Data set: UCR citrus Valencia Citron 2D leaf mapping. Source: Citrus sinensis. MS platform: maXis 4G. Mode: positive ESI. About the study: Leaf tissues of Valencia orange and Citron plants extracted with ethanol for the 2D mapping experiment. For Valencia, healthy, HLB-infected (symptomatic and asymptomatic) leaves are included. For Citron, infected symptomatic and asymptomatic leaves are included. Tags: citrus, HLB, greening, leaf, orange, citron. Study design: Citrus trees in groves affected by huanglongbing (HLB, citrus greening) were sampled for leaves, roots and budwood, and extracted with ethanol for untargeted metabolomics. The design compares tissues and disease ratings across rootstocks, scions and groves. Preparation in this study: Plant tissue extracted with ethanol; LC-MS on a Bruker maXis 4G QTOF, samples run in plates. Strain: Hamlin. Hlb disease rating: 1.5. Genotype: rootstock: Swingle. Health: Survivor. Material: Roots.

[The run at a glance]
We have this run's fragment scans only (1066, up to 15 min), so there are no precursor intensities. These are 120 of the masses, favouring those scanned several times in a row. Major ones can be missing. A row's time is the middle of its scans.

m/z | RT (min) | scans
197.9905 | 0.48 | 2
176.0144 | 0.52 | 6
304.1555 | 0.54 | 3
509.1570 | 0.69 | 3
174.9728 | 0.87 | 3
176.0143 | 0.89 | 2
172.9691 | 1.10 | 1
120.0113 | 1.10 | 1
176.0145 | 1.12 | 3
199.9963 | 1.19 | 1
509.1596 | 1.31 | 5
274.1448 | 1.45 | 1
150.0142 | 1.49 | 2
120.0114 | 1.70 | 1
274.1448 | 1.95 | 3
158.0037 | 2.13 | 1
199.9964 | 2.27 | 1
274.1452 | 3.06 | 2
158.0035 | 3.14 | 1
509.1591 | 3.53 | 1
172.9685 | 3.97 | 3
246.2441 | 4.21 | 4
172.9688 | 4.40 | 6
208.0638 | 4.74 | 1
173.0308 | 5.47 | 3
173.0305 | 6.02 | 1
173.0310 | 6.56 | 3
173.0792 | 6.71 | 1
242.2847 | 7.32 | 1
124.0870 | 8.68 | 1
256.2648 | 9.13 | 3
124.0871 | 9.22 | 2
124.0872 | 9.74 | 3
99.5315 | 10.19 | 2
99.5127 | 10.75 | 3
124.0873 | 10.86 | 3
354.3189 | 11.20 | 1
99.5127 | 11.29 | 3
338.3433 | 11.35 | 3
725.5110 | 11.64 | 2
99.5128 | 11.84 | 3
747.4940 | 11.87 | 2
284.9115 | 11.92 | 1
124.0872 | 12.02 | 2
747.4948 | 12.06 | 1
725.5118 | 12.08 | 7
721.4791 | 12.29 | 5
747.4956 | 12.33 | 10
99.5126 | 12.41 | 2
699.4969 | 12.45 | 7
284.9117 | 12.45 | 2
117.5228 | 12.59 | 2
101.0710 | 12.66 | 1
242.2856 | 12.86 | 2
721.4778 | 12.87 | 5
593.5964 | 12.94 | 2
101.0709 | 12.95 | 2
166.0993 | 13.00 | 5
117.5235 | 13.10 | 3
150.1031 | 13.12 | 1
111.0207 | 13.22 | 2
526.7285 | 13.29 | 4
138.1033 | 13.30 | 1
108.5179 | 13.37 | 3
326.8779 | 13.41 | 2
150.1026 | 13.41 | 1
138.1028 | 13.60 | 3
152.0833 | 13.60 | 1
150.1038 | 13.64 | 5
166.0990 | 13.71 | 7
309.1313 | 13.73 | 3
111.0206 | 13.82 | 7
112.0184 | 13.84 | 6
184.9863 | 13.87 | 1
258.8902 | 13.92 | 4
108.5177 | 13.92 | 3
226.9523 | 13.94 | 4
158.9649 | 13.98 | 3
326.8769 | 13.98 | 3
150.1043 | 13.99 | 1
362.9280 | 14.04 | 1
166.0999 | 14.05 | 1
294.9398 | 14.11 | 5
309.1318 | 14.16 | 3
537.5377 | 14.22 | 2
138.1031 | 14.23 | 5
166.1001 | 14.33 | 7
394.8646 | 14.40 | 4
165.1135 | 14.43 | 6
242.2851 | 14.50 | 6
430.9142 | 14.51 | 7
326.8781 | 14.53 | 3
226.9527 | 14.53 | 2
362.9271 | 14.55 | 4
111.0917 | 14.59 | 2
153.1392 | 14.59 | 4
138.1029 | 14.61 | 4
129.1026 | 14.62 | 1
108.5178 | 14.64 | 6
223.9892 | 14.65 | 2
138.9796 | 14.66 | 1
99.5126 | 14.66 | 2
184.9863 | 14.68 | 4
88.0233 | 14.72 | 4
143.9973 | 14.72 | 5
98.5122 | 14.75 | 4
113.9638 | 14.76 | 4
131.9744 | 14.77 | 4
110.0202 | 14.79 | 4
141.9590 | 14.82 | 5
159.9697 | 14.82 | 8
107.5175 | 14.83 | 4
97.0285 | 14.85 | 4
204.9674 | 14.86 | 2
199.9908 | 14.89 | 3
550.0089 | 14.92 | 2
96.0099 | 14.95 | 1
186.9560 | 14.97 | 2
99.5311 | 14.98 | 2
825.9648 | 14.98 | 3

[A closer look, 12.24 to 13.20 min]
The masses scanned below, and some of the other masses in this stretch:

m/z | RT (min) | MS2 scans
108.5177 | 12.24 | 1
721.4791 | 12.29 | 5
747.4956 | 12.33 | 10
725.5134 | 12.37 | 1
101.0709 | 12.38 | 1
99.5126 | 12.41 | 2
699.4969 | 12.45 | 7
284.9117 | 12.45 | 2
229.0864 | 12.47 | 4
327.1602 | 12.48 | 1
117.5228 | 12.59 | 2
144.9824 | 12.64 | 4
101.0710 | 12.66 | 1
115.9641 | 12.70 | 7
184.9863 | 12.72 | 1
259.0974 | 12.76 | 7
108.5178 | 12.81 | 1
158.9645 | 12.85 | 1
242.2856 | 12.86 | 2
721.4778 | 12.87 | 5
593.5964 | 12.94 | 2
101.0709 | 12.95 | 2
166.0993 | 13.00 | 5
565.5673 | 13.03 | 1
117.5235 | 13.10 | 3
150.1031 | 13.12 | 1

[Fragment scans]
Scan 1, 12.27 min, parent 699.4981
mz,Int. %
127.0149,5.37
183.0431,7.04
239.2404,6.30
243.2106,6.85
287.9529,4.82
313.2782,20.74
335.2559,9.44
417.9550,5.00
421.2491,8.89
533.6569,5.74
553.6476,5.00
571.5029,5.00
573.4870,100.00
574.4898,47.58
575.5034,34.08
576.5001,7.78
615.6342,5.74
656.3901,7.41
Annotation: Likely formula C39H71O8P ([M+H]+, ion C39H72O8P+). Class: Glycerophospholipids.
Candidates for C39H71O8P [M+H]+, with the chance of each: CCC=CCC=CCC=CCCCCCCCC(=O)OC(COC(=O)CCCCCCCCCCCCCCC)COP(=O)(O)OCC: 0.21; CCCCC=CCC=CCCCCCCCC(=O)OC(COC(=O)CCCCCCCC=CCCCCCCC)COP(=O)(O)OCC: 0.06; CCCCCC=CCC=CCCCCCCCC(=O)OC(COC(=O)CCCCCCCC=CCCCCCC)COP(=O)(O)OCC: 0.06; CCC=CCC=CCC=CCCCCCCCCCC(=O)OC(COC(=O)CCCCCCCCCCCCC)COP(=O)(O)OCC: 0.05; CCCC=CCC=CCCCCCCCC(=O)OC(COC(=O)CCCCCCCC=CCCCCCCCC)COP(=O)(O)OCC: 0.04; not listed: 0.58
Peaks: 127.0149: C2H8O4P+; 243.2106: C18H27+; 335.2559: C21H35O3+; 573.4870: C37H65O4+ (loss of C2H7O4P); 575.5034: C37H67O4+ (loss of C2H5O4P)

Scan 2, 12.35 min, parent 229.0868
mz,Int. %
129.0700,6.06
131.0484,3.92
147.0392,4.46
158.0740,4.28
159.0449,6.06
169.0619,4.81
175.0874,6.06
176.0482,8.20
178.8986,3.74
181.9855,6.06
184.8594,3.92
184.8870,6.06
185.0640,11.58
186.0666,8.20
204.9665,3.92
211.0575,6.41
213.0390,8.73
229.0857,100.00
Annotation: Tentative composition C14H13O3+.

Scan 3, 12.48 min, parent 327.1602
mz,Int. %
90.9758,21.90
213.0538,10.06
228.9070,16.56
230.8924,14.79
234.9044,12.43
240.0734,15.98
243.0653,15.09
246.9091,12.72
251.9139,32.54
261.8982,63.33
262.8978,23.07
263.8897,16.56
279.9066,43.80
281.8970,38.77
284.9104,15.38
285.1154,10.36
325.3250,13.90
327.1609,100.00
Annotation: Tentative composition C20H23O4+. This scan alone may not settle the call. Some main peaks are unassigned, so the spectrum may be mixed.

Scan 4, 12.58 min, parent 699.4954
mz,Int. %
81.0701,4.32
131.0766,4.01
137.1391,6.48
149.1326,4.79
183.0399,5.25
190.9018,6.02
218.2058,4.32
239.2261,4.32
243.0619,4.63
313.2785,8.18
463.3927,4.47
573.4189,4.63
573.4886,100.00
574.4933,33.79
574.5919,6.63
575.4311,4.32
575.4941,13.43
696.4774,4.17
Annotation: Likely CCC=CCC=CCC=CCCCCCCCC(=O)OC(COC(=O)CCCCCCCCCCCCCCC)COP(=O)(O)OCC or a close isomer (C39H71O8P, [M+H]+).
Candidates for C39H71O8P [M+H]+, with the chance of each: CCC=CCC=CCC=CCCCCCCCC(=O)OC(COC(=O)CCCCCCCCCCCCCCC)COP(=O)(O)OCC: 0.18; CCCCCC=CCC=CCCCCCCCC(=O)OC(COC(=O)CCCCCCCC=CCCCCCC)COP(=O)(O)OCC: 0.12; CCC=CCC=CCC=CCCCCCCCCCC(=O)OC(COC(=O)CCCCCCCCCCCCC)COP(=O)(O)OCC: 0.08; CCCCC=CCC=CCCCCCCCC(=O)OC(COC(=O)CCCCCCCC=CCCCCCCC)COP(=O)(O)OCC: 0.08; CCCC=CCC=CCCCCCCCC(=O)OC(COC(=O)CCCCCCCC=CCCCCCCCC)COP(=O)(O)OCC: 0.08; not listed: 0.46
Peaks: 81.0701: C6H9+; 149.1326: C11H17+; 183.0399: C5H12O5P+; 243.0619: C7H16O7P+; 463.3927: C26H56O4P+; 573.4886: C37H65O4+ (loss of C2H7O4P)

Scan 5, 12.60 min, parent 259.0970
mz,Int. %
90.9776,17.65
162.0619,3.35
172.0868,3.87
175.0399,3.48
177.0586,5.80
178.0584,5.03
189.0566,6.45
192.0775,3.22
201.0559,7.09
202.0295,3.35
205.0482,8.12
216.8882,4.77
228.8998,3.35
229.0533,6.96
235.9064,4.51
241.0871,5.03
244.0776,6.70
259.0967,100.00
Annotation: Tentative composition C15H15O4+.

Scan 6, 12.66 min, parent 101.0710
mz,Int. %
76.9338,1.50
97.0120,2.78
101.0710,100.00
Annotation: Tentative composition C4H9N2O+.

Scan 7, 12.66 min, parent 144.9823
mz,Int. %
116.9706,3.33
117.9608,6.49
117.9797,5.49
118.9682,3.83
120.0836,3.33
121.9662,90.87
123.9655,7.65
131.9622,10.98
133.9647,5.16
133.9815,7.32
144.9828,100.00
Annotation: Reads as inorganic or metal-containing ion.

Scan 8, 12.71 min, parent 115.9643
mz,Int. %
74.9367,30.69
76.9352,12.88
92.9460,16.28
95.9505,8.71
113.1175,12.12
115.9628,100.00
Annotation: Reads as inorganic or metal-containing ion. This scan alone may not settle the call.

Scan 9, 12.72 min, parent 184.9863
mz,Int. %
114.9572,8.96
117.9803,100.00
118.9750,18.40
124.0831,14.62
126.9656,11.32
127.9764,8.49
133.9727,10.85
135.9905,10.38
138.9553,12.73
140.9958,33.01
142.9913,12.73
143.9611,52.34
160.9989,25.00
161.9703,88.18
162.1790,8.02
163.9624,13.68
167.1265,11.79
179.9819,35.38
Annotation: Reads as inorganic or metal-containing ion.

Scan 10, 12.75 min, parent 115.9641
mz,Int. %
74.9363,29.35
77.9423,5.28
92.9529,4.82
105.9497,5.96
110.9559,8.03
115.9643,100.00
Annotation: Reads as inorganic or metal-containing ion. This scan alone may not settle the call.

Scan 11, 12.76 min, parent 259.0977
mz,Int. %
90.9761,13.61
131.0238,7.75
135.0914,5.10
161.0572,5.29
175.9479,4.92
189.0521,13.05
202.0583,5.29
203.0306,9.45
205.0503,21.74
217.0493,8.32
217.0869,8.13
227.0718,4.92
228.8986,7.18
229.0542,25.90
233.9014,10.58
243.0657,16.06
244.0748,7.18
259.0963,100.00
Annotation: The ion is C15H15O4+. This scan alone may not settle the call.

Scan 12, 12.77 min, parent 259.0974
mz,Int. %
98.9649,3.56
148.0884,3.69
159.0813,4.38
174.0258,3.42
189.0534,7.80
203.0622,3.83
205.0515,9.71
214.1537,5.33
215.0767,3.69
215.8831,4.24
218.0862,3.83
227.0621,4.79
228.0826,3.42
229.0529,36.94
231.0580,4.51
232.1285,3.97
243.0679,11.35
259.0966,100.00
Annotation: The ion is C15H15O4+. This scan alone may not settle the call.

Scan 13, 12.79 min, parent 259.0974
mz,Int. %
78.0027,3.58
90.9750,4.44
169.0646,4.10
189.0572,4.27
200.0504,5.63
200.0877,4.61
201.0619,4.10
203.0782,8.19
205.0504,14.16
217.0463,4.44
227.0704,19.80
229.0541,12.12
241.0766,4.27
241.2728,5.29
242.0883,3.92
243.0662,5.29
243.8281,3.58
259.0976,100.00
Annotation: Tentative composition C15H15O4+.

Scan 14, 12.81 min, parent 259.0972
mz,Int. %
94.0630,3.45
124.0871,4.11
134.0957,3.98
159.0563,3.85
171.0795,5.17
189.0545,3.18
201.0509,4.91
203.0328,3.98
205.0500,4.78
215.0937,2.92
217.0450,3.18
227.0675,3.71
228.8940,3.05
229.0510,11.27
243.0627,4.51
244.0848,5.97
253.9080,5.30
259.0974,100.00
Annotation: Tentative composition C15H15O4+.

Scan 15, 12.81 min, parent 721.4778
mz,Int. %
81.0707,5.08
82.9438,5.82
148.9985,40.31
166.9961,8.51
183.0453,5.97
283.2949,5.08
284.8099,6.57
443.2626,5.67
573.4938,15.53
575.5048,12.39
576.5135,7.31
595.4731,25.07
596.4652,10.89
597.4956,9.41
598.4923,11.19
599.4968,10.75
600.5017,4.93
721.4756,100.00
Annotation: Likely CCC=CCC=CCC=CCCCCCCCC(=O)OC(COC(=O)CCCCCCCCCCCCCCC)COP(=O)(O)OCC or a close isomer (C39H71O8P, [M+Na]+). Class: Glycerophospholipids. This scan alone may not settle the call.
Candidates for C39H71O8P [M+Na]+, with the chance of each: CCC=CCC=CCC=CCCCCCCCC(=O)OC(COC(=O)CCCCCCCCCCCCCCC)COP(=O)(O)OCC: 0.36; CCCC=CCC=CCCCCCCCC(=O)OC(COC(=O)CCCCCCCC=CCCCCCCCC)COP(=O)(O)OCC: 0.03; CCC=CCC=CCC=CCCCCCCCCCC(=O)OC(COC(=O)CCCCCCCCCCCCC)COP(=O)(O)OCC: 0.03; not listed: 0.58
Peaks: 81.0707: C6H9+; 183.0453: C12H7O2+; 721.4756: C39H71NaO8P+ (precursor)

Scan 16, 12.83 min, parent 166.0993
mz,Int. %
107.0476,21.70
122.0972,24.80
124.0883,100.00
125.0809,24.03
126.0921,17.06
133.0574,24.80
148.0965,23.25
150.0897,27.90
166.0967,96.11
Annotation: Neutral losses: C2H2O to 124.0883.

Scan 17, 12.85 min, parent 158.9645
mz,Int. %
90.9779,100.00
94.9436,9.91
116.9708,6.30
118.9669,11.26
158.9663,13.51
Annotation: Reads as salt cluster ion. This scan alone may not settle the call.

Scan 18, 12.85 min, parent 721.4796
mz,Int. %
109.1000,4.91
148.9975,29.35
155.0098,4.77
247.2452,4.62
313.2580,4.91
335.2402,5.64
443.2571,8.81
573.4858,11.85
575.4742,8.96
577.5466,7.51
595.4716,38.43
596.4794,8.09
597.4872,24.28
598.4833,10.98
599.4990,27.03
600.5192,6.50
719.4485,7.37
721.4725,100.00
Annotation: Tentative composition C41H70O8P+.
Candidates for C41H69O8P [M+H]+, with the chance of each: CCC=CCC=CCC=CCCCCCCCC(=O)OCC(COP(=O)(O)OCC)OC(=O)CCCCCCCC=CCC=CCC=CCC: 0.14; CCC=CCC=CCC=CCC=CCC=CCCCCCC(=O)OC(COC(=O)CCCCCCCC=CCCCC)COP(=O)(O)OCC: 0.09; CCC=CCC=CCC=CCC=CCCCCCCC(=O)OC(COC(=O)CCCCCCCC=CCC=CCCC)COP(=O)(O)OCC: 0.08; CCC=CCC=CCC=CCC=CCCCCC(=O)OC(COC(=O)CCCCCCCC=CCC=CCCCCC)COP(=O)(O)OCC: 0.06; CCC=CCC=CCC=CCCCCCCCCCC(=O)OC(COC(=O)CCCCCC=CCC=CCC=CCC)COP(=O)(O)OCC: 0.06; not listed: 0.57
Peaks: 109.1000: C8H13+; 155.0098: C3H8O5P+; 443.2571: C23H40O6P+; 573.4858: C37H65O4+ (loss of C4H5O4P); 597.4872: C39H65O4+ (loss of C2H5O4P); 721.4725: C41H70O8P+ (precursor)

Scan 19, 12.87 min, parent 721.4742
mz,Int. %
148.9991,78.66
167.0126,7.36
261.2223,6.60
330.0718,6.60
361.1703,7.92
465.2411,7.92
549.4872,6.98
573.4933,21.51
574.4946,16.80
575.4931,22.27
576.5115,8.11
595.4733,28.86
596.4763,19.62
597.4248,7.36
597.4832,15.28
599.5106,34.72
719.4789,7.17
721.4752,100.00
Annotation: Likely CCC=CCC=CCC=CCCCCCCCC(=O)OC(COC(=O)CCCCCCCCCCCCCCC)COP(=O)(O)OCC or a close isomer (C39H71O8P, [M+Na]+). Class: Glycerophospholipids. This scan alone may not settle the call.
Candidates for C39H71O8P [M+Na]+, with the chance of each: CCC=CCC=CCC=CCCCCCCCC(=O)OC(COC(=O)CCCCCCCCCCCCCCC)COP(=O)(O)OCC: 0.36; CCCC=CCC=CCCCCCCCC(=O)OC(COC(=O)CCCCCCCC=CCCCCCCCC)COP(=O)(O)OCC: 0.03; CCC=CCC=CCC=CCCCCCCCCCC(=O)OC(COC(=O)CCCCCCCCCCCCC)COP(=O)(O)OCC: 0.03; not listed: 0.58
Peaks: 261.2223: C18H29O+; 597.4832: C37H66NaO4+ (loss of C2H5O4P); 721.4752: C39H71NaO8P+ (precursor)

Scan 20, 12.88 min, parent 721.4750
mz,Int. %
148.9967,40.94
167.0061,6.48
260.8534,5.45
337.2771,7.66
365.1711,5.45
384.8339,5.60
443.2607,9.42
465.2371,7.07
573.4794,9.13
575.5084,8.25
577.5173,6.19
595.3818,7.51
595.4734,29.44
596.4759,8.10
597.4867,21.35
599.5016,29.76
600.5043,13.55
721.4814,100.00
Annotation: Likely CCC=CCC=CCC=CCCCCCCCC(=O)OC(COC(=O)CCCCCCCCCCCCCCC)COP(=O)(O)OCC or a close isomer (C39H71O8P, [M+Na]+). Class: Glycerophospholipids.
Candidates for C39H71O8P [M+Na]+, with the chance of each: CCC=CCC=CCC=CCCCCCCCC(=O)OC(COC(=O)CCCCCCCCCCCCCCC)COP(=O)(O)OCC: 0.41; CCCC=CCC=CCCCCCCCC(=O)OC(COC(=O)CCCCCCCC=CCCCCCCCC)COP(=O)(O)OCC: 0.04; CCC=CCC=CCC=CCCCCCCCCCC(=O)OC(COC(=O)CCCCCCCCCCCCC)COP(=O)(O)OCC: 0.03; not listed: 0.52
Peaks: 148.9967: C2H7NaO4P+; 465.2371: C23H39NaO6P+; 597.4867: C37H66NaO4+ (loss of C2H5O4P); 599.5016: C37H68NaO4+ (loss of C2H3O4P); 721.4814: C39H71NaO8P+ (precursor)

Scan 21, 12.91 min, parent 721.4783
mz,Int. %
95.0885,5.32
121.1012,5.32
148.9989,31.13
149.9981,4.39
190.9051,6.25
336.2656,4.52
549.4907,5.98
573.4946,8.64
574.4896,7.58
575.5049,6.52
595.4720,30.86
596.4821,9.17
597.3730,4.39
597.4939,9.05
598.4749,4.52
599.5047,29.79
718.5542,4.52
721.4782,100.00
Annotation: Likely CCC=CCC=CCC=CCCCCCCCC(=O)OC(COC(=O)CCCCCCCCCCCCCCC)COP(=O)(O)OCC or a close isomer (C39H71O8P, [M+Na]+). This scan alone may not settle the call.
Candidates for C39H71O8P [M+Na]+, with the chance of each: CCC=CCC=CCC=CCCCCCCCC(=O)OC(COC(=O)CCCCCCCCCCCCCCC)COP(=O)(O)OCC: 0.36; CCCC=CCC=CCCCCCCCC(=O)OC(COC(=O)CCCCCCCC=CCCCCCCCC)COP(=O)(O)OCC: 0.03; CCC=CCC=CCC=CCCCCCCCCCC(=O)OC(COC(=O)CCCCCCCCCCCCC)COP(=O)(O)OCC: 0.03; not listed: 0.58
Peaks: 121.1012: C9H13+; 549.4907: C35H65O4+ (loss of C4H6NaO4P); 599.5047: C37H68NaO4+ (loss of C2H3O4P); 721.4782: C39H71NaO8P+ (precursor)

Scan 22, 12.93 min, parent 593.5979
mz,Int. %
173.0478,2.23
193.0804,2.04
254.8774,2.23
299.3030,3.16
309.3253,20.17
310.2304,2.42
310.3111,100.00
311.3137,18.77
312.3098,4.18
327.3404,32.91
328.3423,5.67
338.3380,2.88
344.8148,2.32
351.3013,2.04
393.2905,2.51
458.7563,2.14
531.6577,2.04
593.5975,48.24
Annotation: [M+H]+ of C38H76N2O2; a weak lead is CCCCCCCCCCCCCCCCCC(=O)NCCNC(=O)CCCCCCCCCCCCCCCCC or something close to it. This scan alone may not settle the call.
Peaks: 309.3253: C20H41N2+; 310.3111: C20H40NO+; 593.5975: C38H77N2O2+ (precursor)

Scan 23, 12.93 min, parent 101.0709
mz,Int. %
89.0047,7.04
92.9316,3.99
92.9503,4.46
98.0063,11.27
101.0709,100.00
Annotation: Likely formula C4H8N2O ([M+H]+, ion C4H9N2O+).

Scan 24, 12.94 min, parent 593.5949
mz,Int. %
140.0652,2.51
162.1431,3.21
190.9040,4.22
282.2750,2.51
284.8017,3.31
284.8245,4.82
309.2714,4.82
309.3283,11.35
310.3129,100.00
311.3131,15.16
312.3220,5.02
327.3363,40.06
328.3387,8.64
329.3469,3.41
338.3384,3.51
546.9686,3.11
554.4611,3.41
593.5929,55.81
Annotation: [M+H]+ of C38H76N2O2; a weak lead is CCCCCCCCCCCCCCCCCC(=O)NCCNC(=O)CCCCCCCCCCCCCCCCC or something close to it. This scan alone may not settle the call.
Peaks: 309.3283: C20H41N2+; 310.3129: C20H40NO+; 327.3363: C20H43N2O+; 593.5929: C38H77N2O2+ (precursor)

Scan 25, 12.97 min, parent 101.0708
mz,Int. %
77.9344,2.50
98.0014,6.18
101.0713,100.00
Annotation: Tentative composition C4H9N2O+. This scan alone may not settle the call.

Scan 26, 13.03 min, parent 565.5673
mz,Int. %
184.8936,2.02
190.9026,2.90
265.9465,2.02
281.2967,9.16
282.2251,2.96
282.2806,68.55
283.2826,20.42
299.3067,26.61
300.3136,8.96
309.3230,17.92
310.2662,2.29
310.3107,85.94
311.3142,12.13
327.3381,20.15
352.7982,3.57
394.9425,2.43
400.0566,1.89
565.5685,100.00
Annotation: Likely N-[2-(hexadecanoylamino)ethyl]octadecanamide, CCCCCCCCCCCCCCCCCC(=O)NCCNC(=O)CCCCCCCCCCCCCCC or a close isomer (C36H72N2O2, [M+H]+).
Peaks: 281.2967: C18H37N2+; 282.2806: C18H36NO+; 299.3067: C18H39N2O+; 310.3107: C20H40NO+; 327.3381: C20H43N2O+; 565.5685: C36H73N2O2+ (precursor)

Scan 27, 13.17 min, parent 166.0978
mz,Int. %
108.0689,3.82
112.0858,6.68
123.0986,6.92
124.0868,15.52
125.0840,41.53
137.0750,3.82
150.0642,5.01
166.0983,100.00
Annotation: Likely formula C8H11N3O ([M+H]+, ion C8H12N3O+). This scan alone may not settle the call.
Candidates for C8H11N3O [M+H]+, with the chance of each: N-(2,5-dimethylpyrimidin-4-yl)acetamide, CC(=O)Nc1nc(C)ncc1C (in silico): 0.07; CC(=O)Nc1cnc(C)nc1C (in silico): 0.03; CC(=O)Nc1nc(C)cnc1C (in silico): 0.03; not listed: 0.87
Peaks: 112.0858: C5H10N3+ (loss of C3H2O); 124.0868: C6H10N3+ (loss of C2H2O); 166.0983: C8H12N3O+ (precursor)

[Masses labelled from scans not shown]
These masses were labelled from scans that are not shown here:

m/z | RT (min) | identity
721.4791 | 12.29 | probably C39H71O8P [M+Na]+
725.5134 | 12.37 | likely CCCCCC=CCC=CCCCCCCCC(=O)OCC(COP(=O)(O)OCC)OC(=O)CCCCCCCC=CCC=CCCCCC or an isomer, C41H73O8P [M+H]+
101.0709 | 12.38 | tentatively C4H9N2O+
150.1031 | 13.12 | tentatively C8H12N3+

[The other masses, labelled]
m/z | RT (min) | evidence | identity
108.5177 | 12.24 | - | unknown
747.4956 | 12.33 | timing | probably [M+Na]+ of the molecule that gives 725.5134 (C41H73O8P)
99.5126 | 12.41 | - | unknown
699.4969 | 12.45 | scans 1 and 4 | likely CCC=CCC=CCC=CCCCCCCCC(=O)OC(COC(=O)CCCCCCCCCCCCCCC)COP(=O)(O)OCC or an isomer, C39H71O8P [M+H]+
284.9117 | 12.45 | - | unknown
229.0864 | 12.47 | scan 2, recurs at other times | tentatively C14H13O3+ (perhaps background, or a peak's tail)
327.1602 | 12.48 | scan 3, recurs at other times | tentatively C20H23O4+ (the spectrum may be mixed) (perhaps background, or a peak's tail)
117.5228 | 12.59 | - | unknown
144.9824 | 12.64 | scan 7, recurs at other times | probably an inorganic or metal-containing ion (perhaps background, or a peak's tail)
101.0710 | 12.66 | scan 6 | tentatively C4H9N2O+
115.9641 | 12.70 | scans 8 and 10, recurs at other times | probably an inorganic or metal-containing ion (perhaps background, or a peak's tail)
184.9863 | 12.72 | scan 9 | probably an inorganic or metal-containing ion
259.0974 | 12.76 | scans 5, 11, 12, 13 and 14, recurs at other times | tentatively C15H15O4+ (perhaps background, or a peak's tail)
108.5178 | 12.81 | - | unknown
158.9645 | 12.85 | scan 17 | probably a salt cluster ion
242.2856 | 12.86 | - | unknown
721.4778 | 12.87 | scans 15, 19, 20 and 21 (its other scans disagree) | likely CCC=CCC=CCC=CCCCCCCCC(=O)OC(COC(=O)CCCCCCCCCCCCCCC)COP(=O)(O)OCC or an isomer, C39H71O8P [M+Na]+
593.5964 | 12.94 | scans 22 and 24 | tentatively CCCCCCCCCCCCCCCCCC(=O)NCCNC(=O)CCCCCCCCCCCCCCCCC or an isomer, C38H76N2O2 [M+H]+, usually a lab contaminant
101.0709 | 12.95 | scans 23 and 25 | probably C4H8N2O [M+H]+
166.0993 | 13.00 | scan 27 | probably C8H11N3O [M+H]+
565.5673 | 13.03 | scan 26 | likely N-[2-(hexadecanoylamino)ethyl]octadecanamide or an isomer, C36H72N2O2 [M+H]+, usually a lab contaminant
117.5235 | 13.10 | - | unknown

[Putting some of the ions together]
- At 12.37 min, 2 masses probably come from one molecule, likely CCCCCC=CCC=CCCCCCCCC(=O)OCC(COP(=O)(O)OCC)OC(=O)CCCCCCCC=CCC=CCCCCC or an isomer (C41H73O8P): 725.5134 [M+H]+ and 747.4956 [M+Na]+.